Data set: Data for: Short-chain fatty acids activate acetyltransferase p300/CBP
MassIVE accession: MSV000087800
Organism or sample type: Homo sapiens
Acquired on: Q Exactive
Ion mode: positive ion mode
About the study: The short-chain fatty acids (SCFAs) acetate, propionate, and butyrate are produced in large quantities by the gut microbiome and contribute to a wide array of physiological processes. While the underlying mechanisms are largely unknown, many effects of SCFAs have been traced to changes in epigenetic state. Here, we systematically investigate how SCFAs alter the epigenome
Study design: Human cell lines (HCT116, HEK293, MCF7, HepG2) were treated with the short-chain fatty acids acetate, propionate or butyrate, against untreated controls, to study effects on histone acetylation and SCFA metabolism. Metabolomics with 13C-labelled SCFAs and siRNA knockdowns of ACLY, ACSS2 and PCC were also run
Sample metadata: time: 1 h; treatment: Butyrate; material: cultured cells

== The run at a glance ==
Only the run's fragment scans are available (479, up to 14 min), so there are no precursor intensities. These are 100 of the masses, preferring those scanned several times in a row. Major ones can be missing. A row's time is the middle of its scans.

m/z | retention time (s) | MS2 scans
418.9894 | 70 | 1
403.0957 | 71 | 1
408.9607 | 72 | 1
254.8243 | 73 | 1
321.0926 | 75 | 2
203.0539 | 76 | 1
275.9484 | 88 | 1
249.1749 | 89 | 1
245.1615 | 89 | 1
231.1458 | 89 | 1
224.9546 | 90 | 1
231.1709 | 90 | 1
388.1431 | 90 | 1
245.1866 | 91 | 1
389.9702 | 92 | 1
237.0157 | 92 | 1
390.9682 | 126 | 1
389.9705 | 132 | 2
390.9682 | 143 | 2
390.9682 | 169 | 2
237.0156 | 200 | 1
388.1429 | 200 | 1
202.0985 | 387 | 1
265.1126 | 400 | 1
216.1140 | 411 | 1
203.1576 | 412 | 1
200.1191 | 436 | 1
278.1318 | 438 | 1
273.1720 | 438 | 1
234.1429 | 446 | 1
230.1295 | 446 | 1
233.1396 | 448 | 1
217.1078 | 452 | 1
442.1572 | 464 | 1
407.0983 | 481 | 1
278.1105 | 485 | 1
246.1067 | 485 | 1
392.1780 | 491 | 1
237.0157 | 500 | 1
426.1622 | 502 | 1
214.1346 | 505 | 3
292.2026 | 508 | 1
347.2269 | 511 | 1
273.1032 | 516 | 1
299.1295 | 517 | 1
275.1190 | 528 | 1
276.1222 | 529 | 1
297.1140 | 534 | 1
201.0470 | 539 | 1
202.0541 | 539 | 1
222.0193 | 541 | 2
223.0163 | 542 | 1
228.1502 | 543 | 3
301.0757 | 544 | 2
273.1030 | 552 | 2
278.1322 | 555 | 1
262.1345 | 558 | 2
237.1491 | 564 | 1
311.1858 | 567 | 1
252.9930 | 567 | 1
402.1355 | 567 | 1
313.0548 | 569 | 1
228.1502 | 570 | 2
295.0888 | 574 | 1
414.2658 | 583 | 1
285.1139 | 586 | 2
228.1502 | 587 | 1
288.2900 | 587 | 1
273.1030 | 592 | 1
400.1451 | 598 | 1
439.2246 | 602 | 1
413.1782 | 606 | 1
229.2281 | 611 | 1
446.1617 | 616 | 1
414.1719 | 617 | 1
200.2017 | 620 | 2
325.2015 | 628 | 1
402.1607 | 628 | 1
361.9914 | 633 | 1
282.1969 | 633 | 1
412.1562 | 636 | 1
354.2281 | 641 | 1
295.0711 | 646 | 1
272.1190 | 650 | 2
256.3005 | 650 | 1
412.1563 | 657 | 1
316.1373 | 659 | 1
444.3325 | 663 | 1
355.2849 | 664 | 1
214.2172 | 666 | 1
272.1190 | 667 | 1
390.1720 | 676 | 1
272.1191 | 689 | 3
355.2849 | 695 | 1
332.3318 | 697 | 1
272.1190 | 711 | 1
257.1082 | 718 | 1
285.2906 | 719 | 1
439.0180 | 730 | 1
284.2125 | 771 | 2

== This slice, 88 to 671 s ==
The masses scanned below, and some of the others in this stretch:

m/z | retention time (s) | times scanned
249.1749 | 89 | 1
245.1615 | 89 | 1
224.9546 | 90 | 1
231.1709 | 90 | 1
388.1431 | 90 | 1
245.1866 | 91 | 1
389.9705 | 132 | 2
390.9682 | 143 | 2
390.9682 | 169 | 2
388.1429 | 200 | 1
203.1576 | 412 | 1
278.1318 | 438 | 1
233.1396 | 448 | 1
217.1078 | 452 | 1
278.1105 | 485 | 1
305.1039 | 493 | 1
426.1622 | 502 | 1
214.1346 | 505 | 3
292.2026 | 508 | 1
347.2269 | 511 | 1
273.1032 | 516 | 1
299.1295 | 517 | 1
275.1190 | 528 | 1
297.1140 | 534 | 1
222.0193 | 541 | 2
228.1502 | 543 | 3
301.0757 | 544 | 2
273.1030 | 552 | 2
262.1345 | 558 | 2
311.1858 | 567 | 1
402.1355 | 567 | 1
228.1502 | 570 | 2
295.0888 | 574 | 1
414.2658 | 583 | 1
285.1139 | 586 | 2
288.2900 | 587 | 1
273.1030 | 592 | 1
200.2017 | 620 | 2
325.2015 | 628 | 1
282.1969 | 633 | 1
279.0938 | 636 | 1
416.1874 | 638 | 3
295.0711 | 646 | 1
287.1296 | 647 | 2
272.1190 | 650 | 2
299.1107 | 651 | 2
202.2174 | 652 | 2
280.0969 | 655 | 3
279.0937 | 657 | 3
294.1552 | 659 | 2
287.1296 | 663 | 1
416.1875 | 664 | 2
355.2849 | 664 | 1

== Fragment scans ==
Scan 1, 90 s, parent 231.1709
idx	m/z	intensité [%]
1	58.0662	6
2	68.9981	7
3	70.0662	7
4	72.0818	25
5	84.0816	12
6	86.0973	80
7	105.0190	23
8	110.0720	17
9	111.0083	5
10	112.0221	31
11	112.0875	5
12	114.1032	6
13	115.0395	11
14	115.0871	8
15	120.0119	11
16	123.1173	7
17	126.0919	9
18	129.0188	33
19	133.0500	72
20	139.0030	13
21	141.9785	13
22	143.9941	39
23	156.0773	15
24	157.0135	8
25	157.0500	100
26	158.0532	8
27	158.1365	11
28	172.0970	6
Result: Ion formula probably C11H23N2O3+. This spectrum alone may not be enough to confirm it. Much of the strong signal is not assigned to this ion.

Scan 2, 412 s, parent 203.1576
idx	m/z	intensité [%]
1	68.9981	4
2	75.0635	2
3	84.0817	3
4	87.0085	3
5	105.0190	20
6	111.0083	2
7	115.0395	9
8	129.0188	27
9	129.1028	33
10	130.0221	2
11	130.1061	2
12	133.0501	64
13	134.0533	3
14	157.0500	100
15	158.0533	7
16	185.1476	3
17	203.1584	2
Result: Formula: undetermined. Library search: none.

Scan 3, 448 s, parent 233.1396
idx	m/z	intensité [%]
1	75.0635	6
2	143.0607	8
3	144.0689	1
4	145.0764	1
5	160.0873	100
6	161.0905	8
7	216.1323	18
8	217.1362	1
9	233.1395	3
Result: Small ions: 160.0873 C9H10N3+, 143.0607 C9H7N2+. Formula: undetermined. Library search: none.

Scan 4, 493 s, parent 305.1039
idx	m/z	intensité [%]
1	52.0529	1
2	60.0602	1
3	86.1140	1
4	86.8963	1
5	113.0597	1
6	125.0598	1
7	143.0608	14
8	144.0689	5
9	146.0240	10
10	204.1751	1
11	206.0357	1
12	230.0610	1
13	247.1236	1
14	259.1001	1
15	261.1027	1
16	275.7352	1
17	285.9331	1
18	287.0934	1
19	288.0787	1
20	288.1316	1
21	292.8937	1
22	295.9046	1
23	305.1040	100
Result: C17H13N4O2+; most likely C17H12N4O2 as [M+H]+. No structure assigned.
Chance of each structure for C17H12N4O2 [M+H]+:
- 0.19 O=c1[nH]c2ccccc2c(=O)n1N=Cc1c[nH]c2ccccc12
- 0.14 O=c1[nH]c2ccccc2c(=O)n1Nc1ccc2ccccc2n1 (in silico)
- 0.67 other
Peak formulas, by exact mass:
- 305.1040 precursor
- 288.0787 C17H10N3O2+ (NH3 lost)
- 287.0934 C17H11N4O+ (H2O lost)
- 144.0689 C9H8N2+•
- 143.0608 C9H7N2+

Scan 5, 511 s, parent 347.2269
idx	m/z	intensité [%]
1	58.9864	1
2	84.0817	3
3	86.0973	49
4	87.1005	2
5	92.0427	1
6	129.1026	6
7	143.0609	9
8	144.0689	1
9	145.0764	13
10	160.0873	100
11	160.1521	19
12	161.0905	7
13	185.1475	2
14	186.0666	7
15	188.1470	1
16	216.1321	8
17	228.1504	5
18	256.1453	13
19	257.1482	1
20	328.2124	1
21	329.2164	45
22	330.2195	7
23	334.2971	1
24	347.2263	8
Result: Precursor loses H2O to 329.2164. Small ions: 160.0873 C9H10N3+, 145.0764 C9H9N2+, 143.0609 C9H7N2+, 129.1026 C6H13N2O+. Formula: undetermined. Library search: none.

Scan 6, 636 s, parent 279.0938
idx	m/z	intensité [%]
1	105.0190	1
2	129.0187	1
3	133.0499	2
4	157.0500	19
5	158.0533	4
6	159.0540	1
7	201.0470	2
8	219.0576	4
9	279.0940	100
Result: Ion formula probably C18H16OP+.

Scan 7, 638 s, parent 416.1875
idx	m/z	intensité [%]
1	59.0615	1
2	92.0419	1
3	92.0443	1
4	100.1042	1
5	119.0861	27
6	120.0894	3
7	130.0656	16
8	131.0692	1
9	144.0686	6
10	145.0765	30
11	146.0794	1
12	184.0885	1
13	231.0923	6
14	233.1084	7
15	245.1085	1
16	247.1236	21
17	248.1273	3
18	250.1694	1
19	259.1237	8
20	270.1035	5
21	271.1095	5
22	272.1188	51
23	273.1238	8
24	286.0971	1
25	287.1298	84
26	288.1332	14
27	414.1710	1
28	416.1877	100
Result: Small ions: 145.0765 C9H9N2+, 130.0656 C9H8N+, 119.0861 C9H11+. Commonly read as 130.0656 (indole methylene), though other structures fit. Formula: undetermined. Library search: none.

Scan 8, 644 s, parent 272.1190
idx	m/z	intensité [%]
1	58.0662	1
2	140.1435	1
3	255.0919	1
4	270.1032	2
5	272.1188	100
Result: Ion formula C18H14N3+; adduct and structure open.

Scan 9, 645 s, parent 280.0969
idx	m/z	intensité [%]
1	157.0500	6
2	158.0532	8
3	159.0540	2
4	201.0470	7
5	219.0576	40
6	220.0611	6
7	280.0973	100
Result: Ion formula probably C18H16OP+. What was isolated is the M+1 isotope of that ion.

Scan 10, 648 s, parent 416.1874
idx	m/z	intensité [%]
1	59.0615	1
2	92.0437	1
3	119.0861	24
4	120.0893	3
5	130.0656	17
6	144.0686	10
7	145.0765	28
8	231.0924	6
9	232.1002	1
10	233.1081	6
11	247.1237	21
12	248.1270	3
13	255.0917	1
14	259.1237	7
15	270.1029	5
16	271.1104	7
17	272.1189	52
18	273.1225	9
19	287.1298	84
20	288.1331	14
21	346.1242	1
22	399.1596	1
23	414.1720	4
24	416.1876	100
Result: Small ions: 145.0765 C9H9N2+, 130.0656 C9H8N+, 119.0861 C9H11+. Commonly read as 130.0656 (indole methylene), though other structures fit. Formula: undetermined. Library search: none.

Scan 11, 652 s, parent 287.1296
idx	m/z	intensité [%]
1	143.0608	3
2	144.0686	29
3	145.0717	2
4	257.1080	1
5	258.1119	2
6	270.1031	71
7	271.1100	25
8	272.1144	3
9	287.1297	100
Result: Ion formula probably C18H15N4+.
Chance of each structure for C18H14N4 [M+H]+:
- 0.11 Nc1ccc(-c2ccc(N)c3cccnc23)c2ncccc12 (in silico)
- 0.89 other
Peak formulas, by exact mass:
- 287.1297 precursor
- 270.1031 C18H12N3+ (NH3 lost)
- 144.0686 C9H8N2+•

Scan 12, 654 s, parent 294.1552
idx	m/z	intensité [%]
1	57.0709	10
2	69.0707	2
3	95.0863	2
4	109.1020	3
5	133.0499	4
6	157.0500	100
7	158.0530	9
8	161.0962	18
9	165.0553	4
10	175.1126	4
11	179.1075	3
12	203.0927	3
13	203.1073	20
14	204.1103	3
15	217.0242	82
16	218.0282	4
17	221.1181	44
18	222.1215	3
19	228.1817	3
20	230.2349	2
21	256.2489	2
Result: [M+NH4]+ of C12H20O7, probably Triethyl citrate, CCOC(=O)CC(O)(CC(=O)OCC)C(=O)OCC. Much of the strong signal is not assigned to this ion.

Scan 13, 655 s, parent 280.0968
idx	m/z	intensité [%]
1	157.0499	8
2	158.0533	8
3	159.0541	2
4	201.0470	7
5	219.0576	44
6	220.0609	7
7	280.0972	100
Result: Ion formula probably C18H16OP+. What was isolated is the M+1 isotope of that ion.

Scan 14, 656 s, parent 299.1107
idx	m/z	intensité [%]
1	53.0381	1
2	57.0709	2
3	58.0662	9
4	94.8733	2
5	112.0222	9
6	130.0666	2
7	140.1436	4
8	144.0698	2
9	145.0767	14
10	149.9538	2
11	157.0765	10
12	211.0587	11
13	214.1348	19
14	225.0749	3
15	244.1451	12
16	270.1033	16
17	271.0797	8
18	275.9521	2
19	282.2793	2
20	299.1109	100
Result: Ion formula C12H20NaO7+; adduct and structure open.

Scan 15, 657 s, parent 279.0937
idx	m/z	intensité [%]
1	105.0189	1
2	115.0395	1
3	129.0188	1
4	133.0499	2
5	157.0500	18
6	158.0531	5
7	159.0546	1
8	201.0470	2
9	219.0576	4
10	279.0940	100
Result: Ion formula probably C18H16OP+.

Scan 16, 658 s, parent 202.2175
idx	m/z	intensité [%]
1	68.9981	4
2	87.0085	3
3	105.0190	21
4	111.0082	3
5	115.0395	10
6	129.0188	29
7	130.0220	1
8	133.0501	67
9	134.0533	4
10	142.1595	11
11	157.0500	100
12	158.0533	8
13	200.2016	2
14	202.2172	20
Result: Ion formula probably C12H28NO+. This spectrum alone may not be enough to confirm it. Much of the strong signal is not assigned to this ion.

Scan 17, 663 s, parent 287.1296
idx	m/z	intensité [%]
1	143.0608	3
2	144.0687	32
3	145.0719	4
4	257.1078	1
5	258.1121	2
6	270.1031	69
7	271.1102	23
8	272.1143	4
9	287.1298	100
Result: Ion formula probably C18H15N4+.
Chance of each structure for C18H14N4 [M+H]+:
- 0.11 Nc1ccc(-c2ccc(N)c3cccnc23)c2ncccc12 (in silico)
- 0.89 other
Peak formulas, by exact mass:
- 287.1298 precursor
- 270.1031 C18H12N3+ (NH3 lost)
- 144.0687 C9H8N2+•

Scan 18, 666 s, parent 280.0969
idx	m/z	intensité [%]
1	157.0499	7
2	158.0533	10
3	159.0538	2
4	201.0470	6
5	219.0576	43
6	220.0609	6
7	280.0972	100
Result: Ion formula probably C18H16OP+. What was isolated is the M+1 isotope of that ion.

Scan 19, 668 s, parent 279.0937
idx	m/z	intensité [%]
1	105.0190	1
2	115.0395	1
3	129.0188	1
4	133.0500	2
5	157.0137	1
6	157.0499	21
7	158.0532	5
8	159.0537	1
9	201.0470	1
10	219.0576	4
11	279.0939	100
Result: Ion formula probably C18H16OP+.

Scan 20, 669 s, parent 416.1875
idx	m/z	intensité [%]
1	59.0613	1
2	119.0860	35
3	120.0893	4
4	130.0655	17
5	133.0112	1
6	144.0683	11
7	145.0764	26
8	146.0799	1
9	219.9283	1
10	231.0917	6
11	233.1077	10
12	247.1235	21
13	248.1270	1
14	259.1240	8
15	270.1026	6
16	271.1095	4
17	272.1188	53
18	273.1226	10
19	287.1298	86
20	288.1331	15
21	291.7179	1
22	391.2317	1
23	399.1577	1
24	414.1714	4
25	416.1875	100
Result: Small ions: 145.0764 C9H9N2+, 130.0655 C9H8N+, 119.0860 C9H11+. Commonly read as 130.0655 (indole methylene), though other structures fit. Formula: undetermined. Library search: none.

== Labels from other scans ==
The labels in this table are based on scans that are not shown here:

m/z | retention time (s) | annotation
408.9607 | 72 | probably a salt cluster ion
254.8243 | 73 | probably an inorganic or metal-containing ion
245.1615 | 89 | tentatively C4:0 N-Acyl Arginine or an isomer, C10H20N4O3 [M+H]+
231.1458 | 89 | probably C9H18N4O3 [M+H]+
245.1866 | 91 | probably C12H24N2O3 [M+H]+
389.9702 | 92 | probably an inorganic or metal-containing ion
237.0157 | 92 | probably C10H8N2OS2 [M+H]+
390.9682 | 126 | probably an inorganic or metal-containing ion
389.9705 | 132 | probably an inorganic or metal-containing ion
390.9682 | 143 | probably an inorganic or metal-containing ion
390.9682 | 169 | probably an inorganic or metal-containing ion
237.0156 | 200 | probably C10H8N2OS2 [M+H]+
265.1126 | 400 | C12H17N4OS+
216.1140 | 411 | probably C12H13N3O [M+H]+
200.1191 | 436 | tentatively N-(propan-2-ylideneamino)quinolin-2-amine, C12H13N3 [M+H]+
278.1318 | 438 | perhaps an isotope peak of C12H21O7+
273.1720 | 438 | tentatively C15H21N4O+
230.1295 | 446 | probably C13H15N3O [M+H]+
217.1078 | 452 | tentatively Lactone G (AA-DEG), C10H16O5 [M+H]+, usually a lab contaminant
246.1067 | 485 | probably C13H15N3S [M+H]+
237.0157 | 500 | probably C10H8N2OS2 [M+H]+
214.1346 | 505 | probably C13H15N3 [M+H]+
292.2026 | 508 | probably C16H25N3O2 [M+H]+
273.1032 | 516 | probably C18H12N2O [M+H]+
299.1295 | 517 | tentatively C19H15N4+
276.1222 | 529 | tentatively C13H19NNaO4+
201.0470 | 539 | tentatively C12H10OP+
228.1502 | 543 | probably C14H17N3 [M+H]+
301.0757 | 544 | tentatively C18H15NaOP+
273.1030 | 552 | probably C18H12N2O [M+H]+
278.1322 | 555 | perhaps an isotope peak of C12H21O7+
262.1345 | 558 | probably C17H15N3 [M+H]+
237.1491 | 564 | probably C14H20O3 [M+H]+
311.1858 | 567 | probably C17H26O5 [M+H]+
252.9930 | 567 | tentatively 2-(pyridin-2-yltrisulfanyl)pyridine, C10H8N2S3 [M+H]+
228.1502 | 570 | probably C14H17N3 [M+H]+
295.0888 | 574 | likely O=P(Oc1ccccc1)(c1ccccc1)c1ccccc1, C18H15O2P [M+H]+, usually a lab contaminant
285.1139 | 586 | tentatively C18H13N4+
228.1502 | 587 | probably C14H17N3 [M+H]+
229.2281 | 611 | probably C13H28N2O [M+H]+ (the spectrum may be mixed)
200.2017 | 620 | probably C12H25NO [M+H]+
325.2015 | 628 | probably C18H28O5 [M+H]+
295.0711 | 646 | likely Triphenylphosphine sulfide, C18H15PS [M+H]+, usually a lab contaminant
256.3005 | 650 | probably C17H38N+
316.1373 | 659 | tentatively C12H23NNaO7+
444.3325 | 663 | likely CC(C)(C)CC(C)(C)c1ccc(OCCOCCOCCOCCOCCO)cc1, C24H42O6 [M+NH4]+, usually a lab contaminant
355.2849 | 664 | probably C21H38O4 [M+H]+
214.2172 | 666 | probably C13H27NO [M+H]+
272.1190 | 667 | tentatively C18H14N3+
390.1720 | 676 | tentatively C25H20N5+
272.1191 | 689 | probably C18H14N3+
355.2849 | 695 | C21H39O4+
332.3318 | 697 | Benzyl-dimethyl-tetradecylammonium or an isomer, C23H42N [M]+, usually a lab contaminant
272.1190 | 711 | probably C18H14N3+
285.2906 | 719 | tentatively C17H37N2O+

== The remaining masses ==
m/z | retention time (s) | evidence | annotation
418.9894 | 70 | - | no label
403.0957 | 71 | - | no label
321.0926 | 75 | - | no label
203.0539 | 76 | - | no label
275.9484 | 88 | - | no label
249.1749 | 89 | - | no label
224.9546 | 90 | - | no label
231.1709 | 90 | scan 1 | tentatively C11H23N2O3+ (the spectrum may be mixed)
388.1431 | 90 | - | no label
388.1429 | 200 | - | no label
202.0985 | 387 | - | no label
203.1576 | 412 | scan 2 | no label
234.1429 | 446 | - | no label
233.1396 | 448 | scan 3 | no label
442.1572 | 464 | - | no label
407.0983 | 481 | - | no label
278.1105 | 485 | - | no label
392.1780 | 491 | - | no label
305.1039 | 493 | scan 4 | probably C17H12N4O2 [M+H]+
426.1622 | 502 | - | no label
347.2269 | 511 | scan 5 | no label
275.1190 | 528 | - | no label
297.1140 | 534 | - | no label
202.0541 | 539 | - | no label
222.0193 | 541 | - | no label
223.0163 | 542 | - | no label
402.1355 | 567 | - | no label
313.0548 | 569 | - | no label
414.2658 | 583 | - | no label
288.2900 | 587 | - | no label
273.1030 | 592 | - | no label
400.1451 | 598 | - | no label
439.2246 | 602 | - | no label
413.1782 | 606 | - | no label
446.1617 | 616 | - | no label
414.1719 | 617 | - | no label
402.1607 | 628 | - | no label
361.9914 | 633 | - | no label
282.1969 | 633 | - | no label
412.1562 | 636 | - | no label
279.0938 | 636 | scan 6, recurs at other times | tentatively C18H16OP+ (perhaps background, or a peak's tail)
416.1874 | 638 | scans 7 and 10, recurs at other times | no label (perhaps background, or a peak's tail)
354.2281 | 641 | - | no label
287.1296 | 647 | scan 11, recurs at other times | tentatively C18H15N4+ (perhaps background, or a peak's tail)
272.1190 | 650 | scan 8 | probably C18H14N3+
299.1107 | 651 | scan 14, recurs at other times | probably C12H20NaO7+ (perhaps background, or a peak's tail)
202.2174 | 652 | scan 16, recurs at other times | tentatively C12H28NO+ (the spectrum may be mixed) (perhaps background, or a peak's tail)
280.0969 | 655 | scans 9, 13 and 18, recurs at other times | perhaps an isotope peak of C18H16OP+ (perhaps background, or a peak's tail)
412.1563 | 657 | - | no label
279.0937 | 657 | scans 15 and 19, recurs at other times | tentatively C18H16OP+ (perhaps background, or a peak's tail)
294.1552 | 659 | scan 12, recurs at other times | likely Triethyl citrate, C12H20O7 [M+NH4]+ (the spectrum may be mixed), usually a lab contaminant (perhaps background, or a peak's tail)
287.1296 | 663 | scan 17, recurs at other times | tentatively C18H15N4+ (perhaps background, or a peak's tail)
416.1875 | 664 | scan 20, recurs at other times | no label (perhaps background, or a peak's tail)
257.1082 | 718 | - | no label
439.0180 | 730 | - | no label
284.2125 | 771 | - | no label